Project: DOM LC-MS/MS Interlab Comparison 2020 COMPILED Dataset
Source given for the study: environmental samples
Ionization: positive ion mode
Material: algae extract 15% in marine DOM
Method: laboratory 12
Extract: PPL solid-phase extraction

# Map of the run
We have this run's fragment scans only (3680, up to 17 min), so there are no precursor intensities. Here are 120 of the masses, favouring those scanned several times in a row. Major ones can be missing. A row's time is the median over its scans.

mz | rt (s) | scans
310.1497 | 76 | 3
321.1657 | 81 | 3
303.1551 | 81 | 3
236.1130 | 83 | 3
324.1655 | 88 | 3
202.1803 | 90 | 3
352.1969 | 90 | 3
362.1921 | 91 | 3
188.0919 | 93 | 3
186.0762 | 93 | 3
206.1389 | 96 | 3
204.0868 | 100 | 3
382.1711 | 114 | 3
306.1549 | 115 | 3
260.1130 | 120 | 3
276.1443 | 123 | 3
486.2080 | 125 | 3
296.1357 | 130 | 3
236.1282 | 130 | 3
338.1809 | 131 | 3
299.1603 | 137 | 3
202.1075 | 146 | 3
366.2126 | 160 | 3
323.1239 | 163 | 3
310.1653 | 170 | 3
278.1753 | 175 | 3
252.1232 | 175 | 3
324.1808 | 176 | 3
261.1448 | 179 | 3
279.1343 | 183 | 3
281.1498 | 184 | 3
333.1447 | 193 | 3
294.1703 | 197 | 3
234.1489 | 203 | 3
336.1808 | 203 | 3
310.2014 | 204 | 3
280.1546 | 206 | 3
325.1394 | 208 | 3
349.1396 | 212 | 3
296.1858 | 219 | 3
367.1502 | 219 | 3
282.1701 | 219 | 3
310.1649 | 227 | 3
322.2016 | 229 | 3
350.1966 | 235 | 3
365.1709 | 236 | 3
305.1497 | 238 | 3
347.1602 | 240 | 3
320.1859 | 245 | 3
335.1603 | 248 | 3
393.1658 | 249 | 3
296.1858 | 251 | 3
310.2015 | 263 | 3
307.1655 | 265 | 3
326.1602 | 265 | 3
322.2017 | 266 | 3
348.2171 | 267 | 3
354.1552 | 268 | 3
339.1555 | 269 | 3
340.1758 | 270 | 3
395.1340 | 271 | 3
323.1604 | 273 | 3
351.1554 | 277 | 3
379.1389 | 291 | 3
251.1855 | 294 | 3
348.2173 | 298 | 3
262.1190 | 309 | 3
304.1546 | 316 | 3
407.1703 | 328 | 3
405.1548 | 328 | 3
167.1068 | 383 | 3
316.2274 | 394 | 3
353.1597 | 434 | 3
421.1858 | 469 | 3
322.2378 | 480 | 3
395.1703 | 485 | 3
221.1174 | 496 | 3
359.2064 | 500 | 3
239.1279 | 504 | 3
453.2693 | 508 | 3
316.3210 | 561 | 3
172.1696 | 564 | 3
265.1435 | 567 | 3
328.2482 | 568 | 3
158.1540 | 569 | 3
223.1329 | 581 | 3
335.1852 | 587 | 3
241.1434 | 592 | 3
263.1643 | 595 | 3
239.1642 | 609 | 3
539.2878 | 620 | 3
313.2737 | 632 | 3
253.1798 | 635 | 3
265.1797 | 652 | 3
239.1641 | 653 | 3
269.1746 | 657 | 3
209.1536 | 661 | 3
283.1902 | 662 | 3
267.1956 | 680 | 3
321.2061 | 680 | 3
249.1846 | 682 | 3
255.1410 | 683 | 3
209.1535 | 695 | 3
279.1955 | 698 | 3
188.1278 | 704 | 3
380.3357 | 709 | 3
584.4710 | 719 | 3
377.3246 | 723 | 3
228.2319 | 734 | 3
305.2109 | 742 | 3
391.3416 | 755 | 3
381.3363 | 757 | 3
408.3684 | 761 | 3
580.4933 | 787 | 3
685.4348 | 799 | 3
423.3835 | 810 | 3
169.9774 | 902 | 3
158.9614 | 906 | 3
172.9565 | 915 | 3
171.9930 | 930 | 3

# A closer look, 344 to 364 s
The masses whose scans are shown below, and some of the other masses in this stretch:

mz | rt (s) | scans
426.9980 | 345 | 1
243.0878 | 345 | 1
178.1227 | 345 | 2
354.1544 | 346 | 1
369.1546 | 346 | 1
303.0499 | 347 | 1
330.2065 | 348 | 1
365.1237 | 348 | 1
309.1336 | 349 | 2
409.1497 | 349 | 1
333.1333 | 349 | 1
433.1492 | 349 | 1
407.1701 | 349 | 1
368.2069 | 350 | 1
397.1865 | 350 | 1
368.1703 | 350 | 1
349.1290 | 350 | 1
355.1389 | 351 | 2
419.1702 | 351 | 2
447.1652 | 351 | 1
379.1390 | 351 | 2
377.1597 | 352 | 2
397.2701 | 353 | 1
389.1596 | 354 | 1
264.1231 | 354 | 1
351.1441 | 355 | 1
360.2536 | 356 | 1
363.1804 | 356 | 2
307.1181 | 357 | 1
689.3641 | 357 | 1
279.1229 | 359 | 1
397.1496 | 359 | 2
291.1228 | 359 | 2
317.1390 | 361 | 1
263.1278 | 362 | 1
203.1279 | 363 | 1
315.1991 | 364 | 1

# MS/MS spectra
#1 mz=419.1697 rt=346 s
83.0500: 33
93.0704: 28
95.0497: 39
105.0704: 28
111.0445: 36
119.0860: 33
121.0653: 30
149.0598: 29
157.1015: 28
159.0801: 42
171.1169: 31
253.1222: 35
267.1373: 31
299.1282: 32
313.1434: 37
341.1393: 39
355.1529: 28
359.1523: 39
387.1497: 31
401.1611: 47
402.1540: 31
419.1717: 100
Likely formula C22H26O8 ([M+H]+, ion C22H27O8+).
Fragment ions:
  83.0500 C5H7O+
  93.0704 C7H9+
  95.0497 C6H7O+
  105.0704 C8H9+
  111.0445 C6H7O2+
  119.0860 C9H11+
  121.0653 C8H9O+
  149.0598 C9H9O2+
  157.1015 C12H13+
  159.0801 C11H11O+
  171.1169 C13H15+
  253.1222 C17H17O2+
  299.1282 C18H19O4+
  313.1434 C19H21O4+
  341.1393 C20H21O5+
  401.1611 C22H25O7+
  419.1717 C22H27O8+ precursor

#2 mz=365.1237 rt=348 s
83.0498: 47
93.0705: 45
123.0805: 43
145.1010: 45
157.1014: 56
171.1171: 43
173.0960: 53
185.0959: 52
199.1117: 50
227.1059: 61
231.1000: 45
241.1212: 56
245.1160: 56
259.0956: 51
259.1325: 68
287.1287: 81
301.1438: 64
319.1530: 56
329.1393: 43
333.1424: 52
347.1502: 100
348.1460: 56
Likely calcium adduct ion: CaC13H24N3O5Na+.

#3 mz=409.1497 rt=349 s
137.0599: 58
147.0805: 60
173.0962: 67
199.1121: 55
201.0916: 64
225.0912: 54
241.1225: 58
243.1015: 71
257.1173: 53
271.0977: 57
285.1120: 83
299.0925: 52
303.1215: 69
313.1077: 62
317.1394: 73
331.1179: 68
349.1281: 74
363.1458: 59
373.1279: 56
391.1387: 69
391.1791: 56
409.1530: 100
Likely formula C20H24O9 ([M+H]+, ion C20H25O9+).
Fragment ions:
  137.0599 C8H9O2+
  147.0805 C10H11O+
  173.0962 C12H13O+
  199.1121 C14H15O+
  201.0916 C13H13O2+
  225.0912 C15H13O2+
  241.1225 C16H17O2+
  243.1015 C15H15O3+
  257.1173 C16H17O3+
  271.0977 C16H15O4+
  285.1120 C17H17O4+
  299.0925 C17H15O5+
  313.1077 C18H17O5+
  317.1394 C18H21O5+
  331.1179 C18H19O6+
  349.1281 C18H21O7+
  363.1458 C19H23O7+
  391.1387 C20H23O8+
  409.1530 C20H25O9+ precursor

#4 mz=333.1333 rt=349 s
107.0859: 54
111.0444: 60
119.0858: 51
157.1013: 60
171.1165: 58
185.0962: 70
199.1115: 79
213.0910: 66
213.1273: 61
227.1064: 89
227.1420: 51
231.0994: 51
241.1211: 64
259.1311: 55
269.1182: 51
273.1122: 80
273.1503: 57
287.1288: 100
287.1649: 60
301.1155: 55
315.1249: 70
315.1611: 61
Likely formula C18H20O6 ([M+H]+, ion C18H21O6+).
Fragment ions:
  107.0859 C8H11+
  111.0444 C6H7O2+
  119.0858 C9H11+
  157.1013 C12H13+
  171.1165 C13H15+
  185.0962 C13H13O+
  199.1115 C14H15O+
  213.0910 C14H13O2+
  213.1273 C15H17O+
  269.1182 C17H17O3+
  273.1122 C16H17O4+
  287.1288 C17H19O4+
  315.1249 C18H19O5+

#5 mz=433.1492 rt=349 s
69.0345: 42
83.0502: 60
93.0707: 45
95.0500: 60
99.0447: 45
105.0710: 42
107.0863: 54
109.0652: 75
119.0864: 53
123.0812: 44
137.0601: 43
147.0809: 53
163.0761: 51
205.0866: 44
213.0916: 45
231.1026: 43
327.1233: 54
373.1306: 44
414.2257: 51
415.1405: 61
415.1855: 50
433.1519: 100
Composition C22H25O9+; not identified further.
Fragment ions:
  69.0345 C4H5O+
  83.0502 C5H7O+
  93.0707 C7H9+
  95.0500 C6H7O+
  99.0447 C5H7O2+
  105.0710 C8H9+
  107.0863 C8H11+
  109.0652 C7H9O+
  119.0864 C9H11+
  137.0601 C8H9O2+
  147.0809 C10H11O+
  163.0761 C10H11O2+
  205.0866 C12H13O3+
  213.0916 C14H13O2+
  231.1026 C14H15O3+
  327.1233 C19H19O5+
  373.1306 C20H21O7+
  415.1405 C22H23O8+
  433.1519 C22H25O9+ precursor

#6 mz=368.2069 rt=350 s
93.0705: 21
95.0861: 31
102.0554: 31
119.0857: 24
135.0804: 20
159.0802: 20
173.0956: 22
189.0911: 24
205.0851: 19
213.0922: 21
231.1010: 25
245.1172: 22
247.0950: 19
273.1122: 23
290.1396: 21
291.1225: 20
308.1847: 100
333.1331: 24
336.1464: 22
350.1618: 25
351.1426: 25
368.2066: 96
Tentative composition C19H30NO6+.

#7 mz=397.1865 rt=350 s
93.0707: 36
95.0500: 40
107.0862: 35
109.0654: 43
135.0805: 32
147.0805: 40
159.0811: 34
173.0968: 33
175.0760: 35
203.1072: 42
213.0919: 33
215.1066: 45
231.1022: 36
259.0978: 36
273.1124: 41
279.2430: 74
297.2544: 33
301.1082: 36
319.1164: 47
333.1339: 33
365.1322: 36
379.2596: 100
Likely calcium adduct ion: CaC17H34O6Na+.

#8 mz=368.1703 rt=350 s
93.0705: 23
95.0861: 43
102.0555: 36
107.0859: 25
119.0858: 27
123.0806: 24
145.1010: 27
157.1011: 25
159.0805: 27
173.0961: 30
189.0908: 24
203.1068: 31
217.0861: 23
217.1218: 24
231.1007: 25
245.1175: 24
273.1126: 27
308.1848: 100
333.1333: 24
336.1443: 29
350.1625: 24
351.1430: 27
Composition C18H26NO7+; not identified further.
Fragment ions:
  93.0705 C7H9+
  95.0861 C7H11+
  107.0859 C8H11+
  119.0858 C9H11+
  145.1010 C11H13+
  157.1011 C12H13+
  159.0805 C11H11O+
  173.0961 C12H13O+
  189.0908 C12H13O2+
  203.1068 C13H15O2+
  217.0861 C13H13O3+
  245.1175 C15H17O3+
  273.1126 C16H17O4+
  333.1333 C18H21O6+
  336.1443 C17H22NO6+

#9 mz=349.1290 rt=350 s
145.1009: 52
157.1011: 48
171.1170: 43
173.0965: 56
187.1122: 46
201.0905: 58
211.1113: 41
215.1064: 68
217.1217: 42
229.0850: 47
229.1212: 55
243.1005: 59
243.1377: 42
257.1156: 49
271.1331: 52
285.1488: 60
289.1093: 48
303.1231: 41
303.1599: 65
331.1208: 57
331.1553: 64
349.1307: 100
Tentative composition C18H21O7+.

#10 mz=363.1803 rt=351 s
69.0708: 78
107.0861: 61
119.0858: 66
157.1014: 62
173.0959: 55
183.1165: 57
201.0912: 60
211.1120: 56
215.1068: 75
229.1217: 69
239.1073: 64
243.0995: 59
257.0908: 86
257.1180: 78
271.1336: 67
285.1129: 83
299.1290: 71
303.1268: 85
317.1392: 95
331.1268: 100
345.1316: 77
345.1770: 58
Likely formula C20H26O6 ([M+H]+, ion C20H27O6+).
Fragment ions:
  69.0708 C5H9+
  107.0861 C8H11+
  119.0858 C9H11+
  157.1014 C12H13+
  173.0959 C12H13O+
  183.1165 C14H15+
  201.0912 C13H13O2+
  211.1120 C15H15O+
  215.1068 C14H15O2+
  257.1180 C16H17O3+
  271.1336 C17H19O3+
  285.1129 C17H17O4+
  299.1290 C18H19O4+
  317.1392 C18H21O5+

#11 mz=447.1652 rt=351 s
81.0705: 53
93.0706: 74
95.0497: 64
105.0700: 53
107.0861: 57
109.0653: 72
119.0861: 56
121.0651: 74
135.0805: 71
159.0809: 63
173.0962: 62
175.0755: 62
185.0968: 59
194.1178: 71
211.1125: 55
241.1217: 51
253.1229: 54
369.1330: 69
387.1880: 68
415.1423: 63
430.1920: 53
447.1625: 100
Composition C23H27O9+; not identified further.
Fragment ions:
  81.0705 C6H9+
  93.0706 C7H9+
  95.0497 C6H7O+
  105.0700 C8H9+
  107.0861 C8H11+
  109.0653 C7H9O+
  119.0861 C9H11+
  121.0651 C8H9O+
  135.0805 C9H11O+
  159.0809 C11H11O+
  173.0962 C12H13O+
  175.0755 C11H11O2+
  185.0968 C13H13O+
  211.1125 C15H15O+
  253.1229 C17H17O2+
  369.1330 C21H21O6+
  447.1625 C23H27O9+ precursor

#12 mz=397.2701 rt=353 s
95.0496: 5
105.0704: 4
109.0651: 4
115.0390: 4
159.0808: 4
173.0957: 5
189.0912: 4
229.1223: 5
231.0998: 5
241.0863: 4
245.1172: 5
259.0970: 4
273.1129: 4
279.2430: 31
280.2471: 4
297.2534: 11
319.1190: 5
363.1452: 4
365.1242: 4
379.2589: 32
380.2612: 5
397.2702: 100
Tentative composition C21H37N2O5+.
Fragment ions:
  95.0496 C6H7O+
  105.0704 C8H9+
  109.0651 C7H9O+
  115.0390 C5H7O3+
  159.0808 C11H11O+
  173.0957 C12H13O+
  189.0912 C12H13O2+
  279.2430 C17H31N2O+
  379.2589 C21H35N2O4+
  397.2702 C21H37N2O5+ precursor

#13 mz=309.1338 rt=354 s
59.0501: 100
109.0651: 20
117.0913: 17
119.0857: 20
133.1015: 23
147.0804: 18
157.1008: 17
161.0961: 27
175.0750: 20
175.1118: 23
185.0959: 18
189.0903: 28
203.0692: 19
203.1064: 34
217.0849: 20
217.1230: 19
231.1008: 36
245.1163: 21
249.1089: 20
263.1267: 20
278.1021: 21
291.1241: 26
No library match. Formula: undetermined. Losses from the precursor: H2O to 291.1241, C6H10O5 to 147.0804. By mass alone: 119.0857 C9H11+, 117.0913 C6H13O2+, 109.0651 C7H9O+.

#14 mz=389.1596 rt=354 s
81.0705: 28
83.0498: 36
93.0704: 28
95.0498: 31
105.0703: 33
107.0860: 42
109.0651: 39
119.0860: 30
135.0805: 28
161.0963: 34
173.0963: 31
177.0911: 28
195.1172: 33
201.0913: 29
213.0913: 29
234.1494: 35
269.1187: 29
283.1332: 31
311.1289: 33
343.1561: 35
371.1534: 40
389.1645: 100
Likely formula C21H24O7 ([M+H]+, ion C21H25O7+).
Fragment ions:
  81.0705 C6H9+
  83.0498 C5H7O+
  93.0704 C7H9+
  95.0498 C6H7O+
  105.0703 C8H9+
  107.0860 C8H11+
  109.0651 C7H9O+
  119.0860 C9H11+
  135.0805 C9H11O+
  161.0963 C11H13O+
  173.0963 C12H13O+
  177.0911 C11H13O2+
  195.1172 C15H15+
  201.0913 C13H13O2+
  213.0913 C14H13O2+
  269.1187 C17H17O3+
  283.1332 C18H19O3+
  311.1289 C19H19O4+
  343.1561 C20H23O5+
  389.1645 C21H25O7+ precursor

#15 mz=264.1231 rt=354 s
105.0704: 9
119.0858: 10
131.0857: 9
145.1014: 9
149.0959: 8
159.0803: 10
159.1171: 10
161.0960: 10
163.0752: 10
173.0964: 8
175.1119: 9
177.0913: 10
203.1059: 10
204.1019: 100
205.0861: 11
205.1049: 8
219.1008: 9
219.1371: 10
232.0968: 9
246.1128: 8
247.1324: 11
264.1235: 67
Composition C14H18NO4+; not identified further.
Fragment ions:
  105.0704 C8H9+
  119.0858 C9H11+
  131.0857 C10H11+
  145.1014 C11H13+
  149.0959 C10H13O+
  159.0803 C11H11O+
  159.1171 C12H15+
  161.0960 C11H13O+
  163.0752 C10H11O2+
  173.0964 C12H13O+
  175.1119 C12H15O+
  177.0913 C11H13O2+
  204.1019 C12H14NO2+
  205.0861 C12H13O3+
  232.0968 C13H14NO3+
  246.1128 C14H16NO3+
  264.1235 C14H18NO4+ precursor

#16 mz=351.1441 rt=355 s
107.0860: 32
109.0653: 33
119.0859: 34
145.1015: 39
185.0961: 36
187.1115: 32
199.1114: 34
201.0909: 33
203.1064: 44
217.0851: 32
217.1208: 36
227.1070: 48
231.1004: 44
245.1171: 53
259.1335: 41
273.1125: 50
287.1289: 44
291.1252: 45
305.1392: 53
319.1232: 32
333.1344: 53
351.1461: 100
Likely formula C18H22O7 ([M+H]+, ion C18H23O7+).
Fragment ions:
  107.0860 C8H11+
  109.0653 C7H9O+
  119.0859 C9H11+
  145.1015 C11H13+
  185.0961 C13H13O+
  187.1115 C13H15O+
  199.1114 C14H15O+
  201.0909 C13H13O2+
  203.1064 C13H15O2+
  227.1070 C15H15O2+
  245.1171 C15H17O3+
  259.1335 C16H19O3+
  273.1125 C16H17O4+
  287.1289 C17H19O4+
  305.1392 C17H21O5+
  333.1344 C18H21O6+
  351.1461 C18H23O7+ precursor

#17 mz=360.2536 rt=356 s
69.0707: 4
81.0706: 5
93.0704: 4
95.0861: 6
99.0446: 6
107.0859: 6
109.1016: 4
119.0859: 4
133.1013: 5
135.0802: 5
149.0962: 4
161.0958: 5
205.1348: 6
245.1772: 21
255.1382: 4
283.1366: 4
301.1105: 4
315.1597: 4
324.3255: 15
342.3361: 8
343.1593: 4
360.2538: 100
Tentative composition C22H34NO3+.
Fragment ions:
  69.0707 C5H9+
  81.0706 C6H9+
  93.0704 C7H9+
  95.0861 C7H11+
  99.0446 C5H7O2+
  107.0859 C8H11+
  109.1016 C8H13+
  119.0859 C9H11+
  135.0802 C9H11O+
  149.0962 C10H13O+
  161.0958 C11H13O+
  245.1772 C16H23NO+•
  360.2538 C22H34NO3+ precursor

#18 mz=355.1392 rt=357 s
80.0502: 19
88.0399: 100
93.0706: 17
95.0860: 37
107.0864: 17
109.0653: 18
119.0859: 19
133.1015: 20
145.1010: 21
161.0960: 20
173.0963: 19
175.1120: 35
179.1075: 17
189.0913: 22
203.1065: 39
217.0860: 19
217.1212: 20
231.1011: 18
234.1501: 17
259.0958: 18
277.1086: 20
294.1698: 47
Likely formula C17H22O8 ([M+H]+, ion C17H23O8+).
Fragment ions:
  93.0706 C7H9+
  95.0860 C7H11+
  107.0864 C8H11+
  109.0653 C7H9O+
  119.0859 C9H11+
  145.1010 C11H13+
  161.0960 C11H13O+
  173.0963 C12H13O+
  175.1120 C12H15O+
  179.1075 C11H15O2+
  189.0913 C12H13O2+
  203.1065 C13H15O2+
  217.0860 C13H13O3+
  277.1086 C15H17O5+

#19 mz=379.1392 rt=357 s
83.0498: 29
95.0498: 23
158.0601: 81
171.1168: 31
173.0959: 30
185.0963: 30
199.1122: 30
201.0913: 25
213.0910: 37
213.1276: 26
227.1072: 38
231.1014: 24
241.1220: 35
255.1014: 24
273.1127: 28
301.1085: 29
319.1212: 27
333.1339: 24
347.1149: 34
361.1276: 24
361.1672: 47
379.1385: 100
Composition C19H23O8+; not identified further.
Fragment ions:
  83.0498 C5H7O+
  95.0498 C6H7O+
  171.1168 C13H15+
  173.0959 C12H13O+
  185.0963 C13H13O+
  199.1122 C14H15O+
  201.0913 C13H13O2+
  213.0910 C14H13O2+
  213.1276 C15H17O+
  227.1072 C15H15O2+
  231.1014 C14H15O3+
  255.1014 C16H15O3+
  273.1127 C16H17O4+
  301.1085 C17H17O5+
  333.1339 C18H21O6+
  347.1149 C18H19O7+
  379.1385 C19H23O8+ precursor

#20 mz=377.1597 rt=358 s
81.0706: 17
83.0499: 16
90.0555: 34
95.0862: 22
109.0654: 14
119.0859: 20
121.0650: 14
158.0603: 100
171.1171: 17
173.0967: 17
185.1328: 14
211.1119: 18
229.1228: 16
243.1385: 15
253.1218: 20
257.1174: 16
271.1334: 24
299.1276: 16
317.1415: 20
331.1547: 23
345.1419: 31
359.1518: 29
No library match. Formula: undetermined. Losses from the precursor: CH2O2 to 331.1547. By mass alone: 171.1171 C13H15+, 121.0650 C8H9O+, 119.0859 C9H11+, 109.0654 C7H9O+, 95.0862 C7H11+, 90.0555 C3H8NO2+, 83.0499 C5H7O+, 81.0706 C6H9+.

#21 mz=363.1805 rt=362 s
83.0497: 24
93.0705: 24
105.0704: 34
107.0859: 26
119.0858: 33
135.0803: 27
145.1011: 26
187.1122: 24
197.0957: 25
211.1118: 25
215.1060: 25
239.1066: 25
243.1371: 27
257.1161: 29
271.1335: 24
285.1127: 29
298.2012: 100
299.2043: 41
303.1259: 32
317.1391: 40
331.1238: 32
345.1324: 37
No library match. Formula: undetermined. Losses from the precursor: C2H6O to 317.1391. By mass alone: 145.1011 C11H13+, 119.0858 C9H11+, 107.0859 C8H11+, 105.0704 C8H9+, 93.0705 C7H9+, 83.0497 C5H7O+.

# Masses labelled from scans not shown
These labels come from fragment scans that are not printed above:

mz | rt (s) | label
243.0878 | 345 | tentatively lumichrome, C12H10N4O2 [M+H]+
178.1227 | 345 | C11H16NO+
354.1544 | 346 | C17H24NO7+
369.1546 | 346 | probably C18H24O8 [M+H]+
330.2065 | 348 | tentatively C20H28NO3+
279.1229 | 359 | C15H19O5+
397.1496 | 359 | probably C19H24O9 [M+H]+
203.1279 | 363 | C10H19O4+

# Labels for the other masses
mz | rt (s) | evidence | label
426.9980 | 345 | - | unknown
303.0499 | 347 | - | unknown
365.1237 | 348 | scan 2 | probably a calcium adduct ion
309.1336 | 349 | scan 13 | unknown
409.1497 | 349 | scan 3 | probably C20H24O9 [M+H]+
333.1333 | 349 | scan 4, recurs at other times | probably C18H20O6 [M+H]+ (perhaps background, or a peak's tail)
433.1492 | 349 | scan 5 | C22H25O9+
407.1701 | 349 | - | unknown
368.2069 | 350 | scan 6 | tentatively C19H30NO6+
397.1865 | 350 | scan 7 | probably a calcium adduct ion
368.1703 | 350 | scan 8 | C18H26NO7+
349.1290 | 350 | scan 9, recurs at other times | tentatively C18H21O7+ (perhaps background, or a peak's tail)
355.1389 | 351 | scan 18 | probably C17H22O8 [M+H]+
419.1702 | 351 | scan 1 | probably C22H26O8 [M+H]+
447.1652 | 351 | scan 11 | C23H27O9+
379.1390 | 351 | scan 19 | C19H23O8+
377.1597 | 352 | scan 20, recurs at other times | unknown (perhaps background, or a peak's tail)
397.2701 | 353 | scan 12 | tentatively C21H37N2O5+
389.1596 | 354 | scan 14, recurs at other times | probably C21H24O7 [M+H]+ (perhaps background, or a peak's tail)
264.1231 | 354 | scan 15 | C14H18NO4+
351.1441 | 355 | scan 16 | probably C18H22O7 [M+H]+
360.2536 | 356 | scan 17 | tentatively C22H34NO3+
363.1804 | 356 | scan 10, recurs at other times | probably C20H26O6 [M+H]+ (perhaps background, or a peak's tail)
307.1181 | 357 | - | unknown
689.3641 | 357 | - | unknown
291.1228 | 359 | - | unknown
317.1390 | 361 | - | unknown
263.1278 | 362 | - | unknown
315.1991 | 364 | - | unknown